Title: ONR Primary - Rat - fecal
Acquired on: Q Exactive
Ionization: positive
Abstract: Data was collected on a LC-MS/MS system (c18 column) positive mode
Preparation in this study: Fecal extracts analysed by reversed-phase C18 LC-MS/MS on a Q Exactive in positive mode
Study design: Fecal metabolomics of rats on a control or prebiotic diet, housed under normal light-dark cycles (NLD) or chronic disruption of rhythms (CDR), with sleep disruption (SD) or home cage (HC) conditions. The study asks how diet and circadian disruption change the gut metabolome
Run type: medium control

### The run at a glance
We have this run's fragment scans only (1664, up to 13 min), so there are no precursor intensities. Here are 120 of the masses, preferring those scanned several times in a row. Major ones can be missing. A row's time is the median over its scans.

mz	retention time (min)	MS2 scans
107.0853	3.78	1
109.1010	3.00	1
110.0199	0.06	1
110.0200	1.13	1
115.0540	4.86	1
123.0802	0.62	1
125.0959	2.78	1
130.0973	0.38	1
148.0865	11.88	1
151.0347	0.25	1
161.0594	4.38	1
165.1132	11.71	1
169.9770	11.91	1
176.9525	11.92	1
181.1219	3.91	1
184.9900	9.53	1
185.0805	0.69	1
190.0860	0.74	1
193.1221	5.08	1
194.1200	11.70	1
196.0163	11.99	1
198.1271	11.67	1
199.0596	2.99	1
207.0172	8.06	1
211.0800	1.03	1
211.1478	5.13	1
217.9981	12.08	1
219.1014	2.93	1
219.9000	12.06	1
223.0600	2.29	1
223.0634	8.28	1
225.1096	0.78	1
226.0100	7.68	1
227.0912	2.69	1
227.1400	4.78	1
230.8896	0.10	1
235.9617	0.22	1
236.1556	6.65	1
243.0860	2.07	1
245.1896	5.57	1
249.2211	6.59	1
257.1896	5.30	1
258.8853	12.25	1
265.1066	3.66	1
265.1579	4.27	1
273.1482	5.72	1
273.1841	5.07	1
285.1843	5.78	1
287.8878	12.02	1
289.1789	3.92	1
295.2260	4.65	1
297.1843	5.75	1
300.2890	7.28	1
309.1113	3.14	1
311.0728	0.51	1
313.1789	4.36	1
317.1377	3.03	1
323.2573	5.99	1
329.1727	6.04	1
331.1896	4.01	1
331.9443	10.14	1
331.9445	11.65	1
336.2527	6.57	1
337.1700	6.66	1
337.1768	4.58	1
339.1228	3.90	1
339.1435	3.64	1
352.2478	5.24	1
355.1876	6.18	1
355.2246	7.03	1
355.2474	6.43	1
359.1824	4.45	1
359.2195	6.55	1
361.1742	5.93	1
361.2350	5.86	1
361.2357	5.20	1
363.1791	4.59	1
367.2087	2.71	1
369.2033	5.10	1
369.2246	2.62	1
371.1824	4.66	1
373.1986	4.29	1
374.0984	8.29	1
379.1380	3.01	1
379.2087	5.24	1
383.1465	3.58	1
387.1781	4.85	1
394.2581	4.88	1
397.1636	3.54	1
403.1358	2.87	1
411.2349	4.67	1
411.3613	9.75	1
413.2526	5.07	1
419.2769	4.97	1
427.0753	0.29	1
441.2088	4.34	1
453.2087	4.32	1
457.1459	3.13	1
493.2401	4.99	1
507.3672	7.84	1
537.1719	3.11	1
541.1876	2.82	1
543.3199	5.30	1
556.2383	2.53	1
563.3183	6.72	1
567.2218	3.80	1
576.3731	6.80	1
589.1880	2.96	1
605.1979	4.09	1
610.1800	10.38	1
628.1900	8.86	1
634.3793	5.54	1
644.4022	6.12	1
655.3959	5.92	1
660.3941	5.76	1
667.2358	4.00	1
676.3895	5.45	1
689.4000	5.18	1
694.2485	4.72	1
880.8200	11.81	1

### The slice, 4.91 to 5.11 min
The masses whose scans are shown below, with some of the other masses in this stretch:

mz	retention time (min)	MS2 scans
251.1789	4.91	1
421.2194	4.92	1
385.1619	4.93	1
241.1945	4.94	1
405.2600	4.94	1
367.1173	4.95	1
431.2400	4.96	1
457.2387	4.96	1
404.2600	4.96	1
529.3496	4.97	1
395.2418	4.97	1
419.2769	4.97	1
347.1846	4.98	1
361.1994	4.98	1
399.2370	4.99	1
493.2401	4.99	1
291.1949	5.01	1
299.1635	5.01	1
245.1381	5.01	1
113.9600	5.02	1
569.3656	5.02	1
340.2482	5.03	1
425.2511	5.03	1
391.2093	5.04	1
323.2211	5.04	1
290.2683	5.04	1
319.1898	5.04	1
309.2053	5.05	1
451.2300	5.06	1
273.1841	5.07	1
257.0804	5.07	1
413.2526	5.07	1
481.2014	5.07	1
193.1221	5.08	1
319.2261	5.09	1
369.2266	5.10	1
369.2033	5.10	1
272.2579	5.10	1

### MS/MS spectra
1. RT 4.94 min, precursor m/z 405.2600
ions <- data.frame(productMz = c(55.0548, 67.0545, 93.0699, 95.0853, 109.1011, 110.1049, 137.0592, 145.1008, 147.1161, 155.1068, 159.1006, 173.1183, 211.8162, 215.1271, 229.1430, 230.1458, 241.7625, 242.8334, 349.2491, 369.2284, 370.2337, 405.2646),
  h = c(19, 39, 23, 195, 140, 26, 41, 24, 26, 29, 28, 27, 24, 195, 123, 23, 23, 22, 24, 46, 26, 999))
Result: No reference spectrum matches. No confident formula. Fragments with one fitting formula: 155.1068 C9H15O2+, 145.1008 C11H13+, 109.1011 C8H13+, 95.0853 C7H11+, 93.0699 C7H9+, 67.0545 C5H7+, 55.0548 C4H7+.

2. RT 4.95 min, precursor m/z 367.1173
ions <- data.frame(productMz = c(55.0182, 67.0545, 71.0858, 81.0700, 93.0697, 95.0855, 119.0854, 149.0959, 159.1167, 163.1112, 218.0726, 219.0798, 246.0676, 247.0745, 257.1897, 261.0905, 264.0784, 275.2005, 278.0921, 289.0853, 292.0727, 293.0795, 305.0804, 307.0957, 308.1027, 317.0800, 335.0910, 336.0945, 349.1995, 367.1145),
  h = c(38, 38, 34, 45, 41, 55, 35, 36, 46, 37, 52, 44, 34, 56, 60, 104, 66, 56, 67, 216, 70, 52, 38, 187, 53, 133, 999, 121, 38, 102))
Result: C21H19O6+; most likely C21H18O6 as [M+H]+. No structure assigned. (p = 0.76).
Peak assignments:
- 81.0700: C6H9+
- 93.0697: C7H9+
- 95.0855: C7H11+
- 219.0798: C16H11O+
- 247.0745: C17H11O2+
- 261.0905: C18H13O2+
- 289.0853: C19H13O3+
- 307.0957: C19H15O4+
- 317.0800: C20H13O4+
- 335.0910: C20H15O5+
- 367.1145: precursor

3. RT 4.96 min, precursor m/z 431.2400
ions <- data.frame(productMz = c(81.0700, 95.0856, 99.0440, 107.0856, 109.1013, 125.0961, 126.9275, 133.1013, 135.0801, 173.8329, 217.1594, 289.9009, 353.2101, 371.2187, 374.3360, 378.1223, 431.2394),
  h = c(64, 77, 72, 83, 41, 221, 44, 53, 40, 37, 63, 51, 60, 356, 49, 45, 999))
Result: Tentative composition C23H36NaO6+. (p = 0.79).
Peak assignments:
- 81.0700: C6H9+
- 95.0856: C7H11+
- 99.0440: C5H7O2+
- 107.0856: C8H11+
- 109.1013: C8H13+
- 125.0961: C8H13O+
- 133.1013: C10H13+
- 135.0801: C9H11O+
- 217.1594: C15H21O+
- 353.2101: C23H29O3+
- 371.2187: C21H32NaO4+
- 431.2394: precursor

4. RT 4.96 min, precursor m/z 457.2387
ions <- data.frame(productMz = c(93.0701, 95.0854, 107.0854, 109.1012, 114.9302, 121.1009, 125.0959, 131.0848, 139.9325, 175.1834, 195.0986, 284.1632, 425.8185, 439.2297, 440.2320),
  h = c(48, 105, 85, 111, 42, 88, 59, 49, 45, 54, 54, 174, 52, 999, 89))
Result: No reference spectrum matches. No confident formula. Neutral losses: H2O to 439.2297. Fragments with one fitting formula: 125.0959 C8H13O+, 121.1009 C9H13+, 109.1012 C8H13+, 107.0854 C8H11+, 95.0854 C7H11+.

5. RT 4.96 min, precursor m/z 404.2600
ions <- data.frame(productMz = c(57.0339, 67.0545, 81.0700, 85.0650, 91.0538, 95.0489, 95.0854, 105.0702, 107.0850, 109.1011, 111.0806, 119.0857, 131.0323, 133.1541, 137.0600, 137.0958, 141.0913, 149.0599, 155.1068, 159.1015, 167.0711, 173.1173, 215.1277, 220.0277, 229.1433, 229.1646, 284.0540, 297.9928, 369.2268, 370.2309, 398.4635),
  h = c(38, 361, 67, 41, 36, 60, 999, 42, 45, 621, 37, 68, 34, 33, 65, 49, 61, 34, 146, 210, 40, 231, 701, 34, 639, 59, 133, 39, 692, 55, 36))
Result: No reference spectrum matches. No confident formula. Fragments with one fitting formula: 173.1173 C9H17O3+, 159.1015 C8H15O3+, 155.1068 C9H15O2+, 141.0913 C8H13O2+, 137.0600 C8H9O2+, 119.0857 C9H11+, 109.1011 C8H13+, 95.0854 C7H11+, 95.0489 C6H7O+, 81.0700 C6H9+, 67.0545 C5H7+.

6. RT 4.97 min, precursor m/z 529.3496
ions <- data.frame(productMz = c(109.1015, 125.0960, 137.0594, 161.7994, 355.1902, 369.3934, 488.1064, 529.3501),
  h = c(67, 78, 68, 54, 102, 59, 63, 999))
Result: Tentative composition C30H50NaO6+. This scan alone may not settle the call.

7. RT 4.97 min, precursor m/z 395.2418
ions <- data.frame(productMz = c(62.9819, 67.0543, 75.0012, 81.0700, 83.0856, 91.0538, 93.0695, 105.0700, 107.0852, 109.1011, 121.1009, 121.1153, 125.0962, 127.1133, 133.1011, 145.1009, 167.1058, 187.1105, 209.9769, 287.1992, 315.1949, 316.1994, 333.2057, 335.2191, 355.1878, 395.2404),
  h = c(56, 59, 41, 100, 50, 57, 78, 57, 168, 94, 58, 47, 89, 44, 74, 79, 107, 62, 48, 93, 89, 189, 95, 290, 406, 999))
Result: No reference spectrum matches. No confident formula. Fragments with one fitting formula: 145.1009 C11H13+, 133.1011 C10H13+, 125.0962 C8H13O+, 121.1009 C9H13+, 109.1011 C8H13+, 107.0852 C8H11+, 105.0700 C8H9+, 93.0695 C7H9+, 91.0538 C7H7+, 83.0856 C6H11+, 81.0700 C6H9+, 67.0543 C5H7+.

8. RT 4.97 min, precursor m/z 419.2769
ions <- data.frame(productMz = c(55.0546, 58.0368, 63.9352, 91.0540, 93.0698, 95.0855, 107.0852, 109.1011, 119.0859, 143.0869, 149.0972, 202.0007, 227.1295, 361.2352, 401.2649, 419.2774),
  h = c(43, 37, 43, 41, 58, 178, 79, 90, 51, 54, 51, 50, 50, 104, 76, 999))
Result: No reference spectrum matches. No confident formula. Fragments with one fitting formula: 119.0859 C9H11+, 109.1011 C8H13+, 107.0852 C8H11+, 95.0855 C7H11+, 93.0698 C7H9+, 91.0540 C7H7+, 55.0546 C4H7+. Possible markers: 91.0540 (benzyl or tropylium).

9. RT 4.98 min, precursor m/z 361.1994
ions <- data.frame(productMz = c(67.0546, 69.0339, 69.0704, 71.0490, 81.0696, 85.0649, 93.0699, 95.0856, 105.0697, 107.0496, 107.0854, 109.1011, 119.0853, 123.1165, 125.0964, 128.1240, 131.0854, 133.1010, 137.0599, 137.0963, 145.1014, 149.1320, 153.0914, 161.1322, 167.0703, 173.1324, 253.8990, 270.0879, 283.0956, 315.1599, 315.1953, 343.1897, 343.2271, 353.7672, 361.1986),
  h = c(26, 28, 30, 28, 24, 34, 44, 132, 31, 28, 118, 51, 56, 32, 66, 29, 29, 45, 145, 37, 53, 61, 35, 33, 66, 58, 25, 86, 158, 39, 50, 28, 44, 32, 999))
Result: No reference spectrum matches. No confident formula. Neutral losses: H2O to 343.1897, CH2O2 to 315.1953. Fragments with one fitting formula: 173.1324 C13H17+, 161.1322 C12H17+, 153.0914 C9H13O2+, 149.1320 C11H17+, 145.1014 C11H13+, 137.0963 C9H13O+, 137.0599 C8H9O2+, 133.1010 C10H13+, 131.0854 C10H11+, 125.0964 C8H13O+, 123.1165 C9H15+, 119.0853 C9H11+, 109.1011 C8H13+, 107.0854 C8H11+, 107.0496 C7H7O+, 105.0697 C8H9+, 95.0856 C7H11+, 93.0699 C7H9+, 85.0649 C5H9O+, 81.0696 C6H9+, 71.0490 C4H7O+, 69.0704 C5H9+, 69.0339 C4H5O+, 67.0546 C5H7+.

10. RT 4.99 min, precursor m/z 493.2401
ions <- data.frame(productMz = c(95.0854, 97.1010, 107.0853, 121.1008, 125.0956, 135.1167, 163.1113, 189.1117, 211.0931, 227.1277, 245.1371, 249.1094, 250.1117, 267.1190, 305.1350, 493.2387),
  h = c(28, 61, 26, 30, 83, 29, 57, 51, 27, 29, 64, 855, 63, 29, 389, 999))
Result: C24H38NaO9+; most likely C24H38O9 as [M+Na]+. No structure assigned. (p = 0.70).
Peak assignments:
- 97.1010: C7H13+
- 125.0956: C8H13O+
- 163.1113: C11H15O+
- 189.1117: C9H17O4+
- 249.1094: C12H18NaO4+
- 305.1350: C15H22NaO5+
- 493.2387: precursor

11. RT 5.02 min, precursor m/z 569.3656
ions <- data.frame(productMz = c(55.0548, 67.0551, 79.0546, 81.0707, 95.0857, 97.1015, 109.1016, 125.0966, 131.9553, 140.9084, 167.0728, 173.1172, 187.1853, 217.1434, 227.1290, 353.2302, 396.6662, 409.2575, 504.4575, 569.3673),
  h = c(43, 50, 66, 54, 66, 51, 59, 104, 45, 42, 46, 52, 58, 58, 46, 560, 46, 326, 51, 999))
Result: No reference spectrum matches. No confident formula. Fragments with one fitting formula: 173.1172 C9H17O3+, 125.0966 C8H13O+, 109.1016 C8H13+, 97.1015 C7H13+, 95.0857 C7H11+, 79.0546 C6H7+.

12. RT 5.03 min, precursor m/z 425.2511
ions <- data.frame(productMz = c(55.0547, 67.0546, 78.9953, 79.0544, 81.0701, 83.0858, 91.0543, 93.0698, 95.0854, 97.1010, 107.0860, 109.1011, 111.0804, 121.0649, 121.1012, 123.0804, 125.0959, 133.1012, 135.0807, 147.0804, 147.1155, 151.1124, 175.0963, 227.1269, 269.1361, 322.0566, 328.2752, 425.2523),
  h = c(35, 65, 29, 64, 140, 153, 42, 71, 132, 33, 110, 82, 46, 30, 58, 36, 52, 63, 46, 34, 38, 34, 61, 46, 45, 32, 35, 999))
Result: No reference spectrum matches. No confident formula. Fragments with one fitting formula: 135.0807 C9H11O+, 133.1012 C10H13+, 125.0959 C8H13O+, 123.0804 C8H11O+, 121.1012 C9H13+, 121.0649 C8H9O+, 111.0804 C7H11O+, 109.1011 C8H13+, 107.0860 C8H11+, 97.1010 C7H13+, 95.0854 C7H11+, 93.0698 C7H9+, 91.0543 C7H7+, 83.0858 C6H11+, 81.0701 C6H9+, 79.0544 C6H7+, 67.0546 C5H7+, 55.0547 C4H7+. Possible markers: 91.0543 (benzyl or tropylium).

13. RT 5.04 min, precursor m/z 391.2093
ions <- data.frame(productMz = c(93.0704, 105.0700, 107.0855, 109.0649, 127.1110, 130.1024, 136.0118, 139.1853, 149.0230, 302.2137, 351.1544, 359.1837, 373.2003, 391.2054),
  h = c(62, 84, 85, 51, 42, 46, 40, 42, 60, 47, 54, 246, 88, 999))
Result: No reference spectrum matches. No confident formula. Neutral losses: H2O to 373.2003, CH4O to 359.1837. Fragments with one fitting formula: 109.0649 C7H9O+, 107.0855 C8H11+, 105.0700 C8H9+, 93.0704 C7H9+.

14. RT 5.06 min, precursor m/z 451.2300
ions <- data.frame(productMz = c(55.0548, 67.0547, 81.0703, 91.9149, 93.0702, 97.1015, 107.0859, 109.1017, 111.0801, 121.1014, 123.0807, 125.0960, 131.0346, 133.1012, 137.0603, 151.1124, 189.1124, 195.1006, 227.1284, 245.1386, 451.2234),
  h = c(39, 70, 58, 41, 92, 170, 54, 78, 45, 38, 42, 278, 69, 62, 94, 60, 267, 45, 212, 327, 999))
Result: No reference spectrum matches. No confident formula. Fragments with one fitting formula: 133.1012 C10H13+, 125.0960 C8H13O+, 123.0807 C8H11O+, 121.1014 C9H13+, 111.0801 C7H11O+, 109.1017 C8H13+, 107.0859 C8H11+, 97.1015 C7H13+, 93.0702 C7H9+, 81.0703 C6H9+, 67.0547 C5H7+.

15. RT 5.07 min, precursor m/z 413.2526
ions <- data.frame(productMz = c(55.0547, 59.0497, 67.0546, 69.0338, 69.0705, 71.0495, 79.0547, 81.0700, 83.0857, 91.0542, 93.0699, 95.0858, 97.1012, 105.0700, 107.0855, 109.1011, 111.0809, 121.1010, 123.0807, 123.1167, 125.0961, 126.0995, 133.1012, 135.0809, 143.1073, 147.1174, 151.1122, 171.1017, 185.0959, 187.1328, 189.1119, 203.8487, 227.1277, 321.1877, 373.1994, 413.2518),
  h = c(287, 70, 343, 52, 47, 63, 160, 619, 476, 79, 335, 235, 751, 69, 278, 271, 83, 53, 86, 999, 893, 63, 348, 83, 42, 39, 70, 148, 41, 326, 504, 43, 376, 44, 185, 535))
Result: Tentative composition C22H37O7+. (p = 0.56).
Peak assignments:
- 55.0547: C4H7+
- 59.0497: C3H7O+
- 67.0546: C5H7+
- 69.0338: C4H5O+
- 69.0705: C5H9+
- 71.0495: C4H7O+
- 79.0547: C6H7+
- 81.0700: C6H9+
- 83.0857: C6H11+
- 91.0542: C7H7+
- 93.0699: C7H9+
- 95.0858: C7H11+
- 97.1012: C7H13+
- 105.0700: C8H9+
- 107.0855: C8H11+
- 109.1011: C8H13+
- 111.0809: C7H11O+
- 121.1010: C9H13+
- 123.0807: C8H11O+
- 123.1167: C9H15+
- 125.0961: C8H13O+
- 133.1012: C10H13+
- 135.0809: C9H11O+
- 143.1073: C8H15O2+
- 151.1122: C10H15O+
- 171.1017: C9H15O3+
- 185.0959: C13H13O+
- 187.1328: C10H19O3+
- 189.1119: C9H17O4+
- 227.1277: C12H19O4+
- 413.2518: precursor

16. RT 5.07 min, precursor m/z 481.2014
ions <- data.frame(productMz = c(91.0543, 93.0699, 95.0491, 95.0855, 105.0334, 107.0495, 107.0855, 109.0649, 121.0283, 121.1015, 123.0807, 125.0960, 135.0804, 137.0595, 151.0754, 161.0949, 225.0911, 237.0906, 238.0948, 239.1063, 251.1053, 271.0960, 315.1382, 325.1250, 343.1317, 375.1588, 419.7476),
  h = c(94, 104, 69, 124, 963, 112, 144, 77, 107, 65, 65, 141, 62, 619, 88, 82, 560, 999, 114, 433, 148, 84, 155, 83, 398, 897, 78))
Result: C31H29O5+; most likely C31H28O5 as [M+H]+. No structure assigned. (p = 0.77).
Peak assignments:
- 91.0543: C7H7+
- 93.0699: C7H9+
- 95.0491: C6H7O+
- 95.0855: C7H11+
- 105.0334: C7H5O+
- 107.0495: C7H7O+
- 107.0855: C8H11+
- 109.0649: C7H9O+
- 121.0283: C7H5O2+
- 121.1015: C9H13+
- 123.0807: C8H11O+
- 125.0960: C8H13O+
- 135.0804: C9H11O+
- 137.0595: C8H9O2+
- 151.0754: C9H11O2+
- 225.0911: C15H13O2+
- 237.0906: C16H13O2+
- 239.1063: C16H15O2+
- 271.0960: C16H15O4+
- 315.1382: C22H19O2+
- 343.1317: C23H19O3+
- 375.1588: C24H23O4+

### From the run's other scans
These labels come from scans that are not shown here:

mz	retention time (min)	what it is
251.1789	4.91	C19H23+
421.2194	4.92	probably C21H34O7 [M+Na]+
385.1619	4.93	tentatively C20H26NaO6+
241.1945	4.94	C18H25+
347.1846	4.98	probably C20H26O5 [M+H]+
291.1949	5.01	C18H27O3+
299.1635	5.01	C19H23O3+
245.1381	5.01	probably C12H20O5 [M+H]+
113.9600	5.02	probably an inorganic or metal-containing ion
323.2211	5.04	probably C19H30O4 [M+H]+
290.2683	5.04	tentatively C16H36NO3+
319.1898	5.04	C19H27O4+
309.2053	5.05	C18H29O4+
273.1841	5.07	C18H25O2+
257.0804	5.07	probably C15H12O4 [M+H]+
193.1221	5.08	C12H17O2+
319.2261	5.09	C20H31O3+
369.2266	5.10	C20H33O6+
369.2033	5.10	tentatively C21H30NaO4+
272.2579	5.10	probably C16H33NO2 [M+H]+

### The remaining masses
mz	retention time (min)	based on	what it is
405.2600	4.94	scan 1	unknown
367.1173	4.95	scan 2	probably C21H18O6 [M+H]+
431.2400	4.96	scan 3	tentatively C23H36NaO6+
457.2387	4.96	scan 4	unknown
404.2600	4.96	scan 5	unknown
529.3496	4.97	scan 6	tentatively C30H50NaO6+
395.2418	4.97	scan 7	unknown
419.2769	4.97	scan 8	unknown
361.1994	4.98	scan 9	unknown
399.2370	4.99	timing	probably [M+H]+ of the molecule that gives 421.2194 (C21H34O7)
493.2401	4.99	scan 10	probably C24H38O9 [M+Na]+
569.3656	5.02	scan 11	unknown
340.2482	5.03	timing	probably [M+NH4]+ of the molecule that gives 323.2211 (C19H30O4)
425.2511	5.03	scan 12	unknown
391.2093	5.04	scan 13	unknown
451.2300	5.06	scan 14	unknown
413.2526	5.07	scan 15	tentatively C22H37O7+
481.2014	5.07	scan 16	probably C31H28O5 [M+H]+

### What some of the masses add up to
- At 4.92 min, 2 masses probably come from one molecule, C21H34O7: 421.2194 [M+Na]+ and 399.2370 [M+H]+.
- At 5.04 min, 2 masses probably come from one molecule, C19H30O4: 323.2211 [M+H]+ and 340.2482 [M+NH4]+.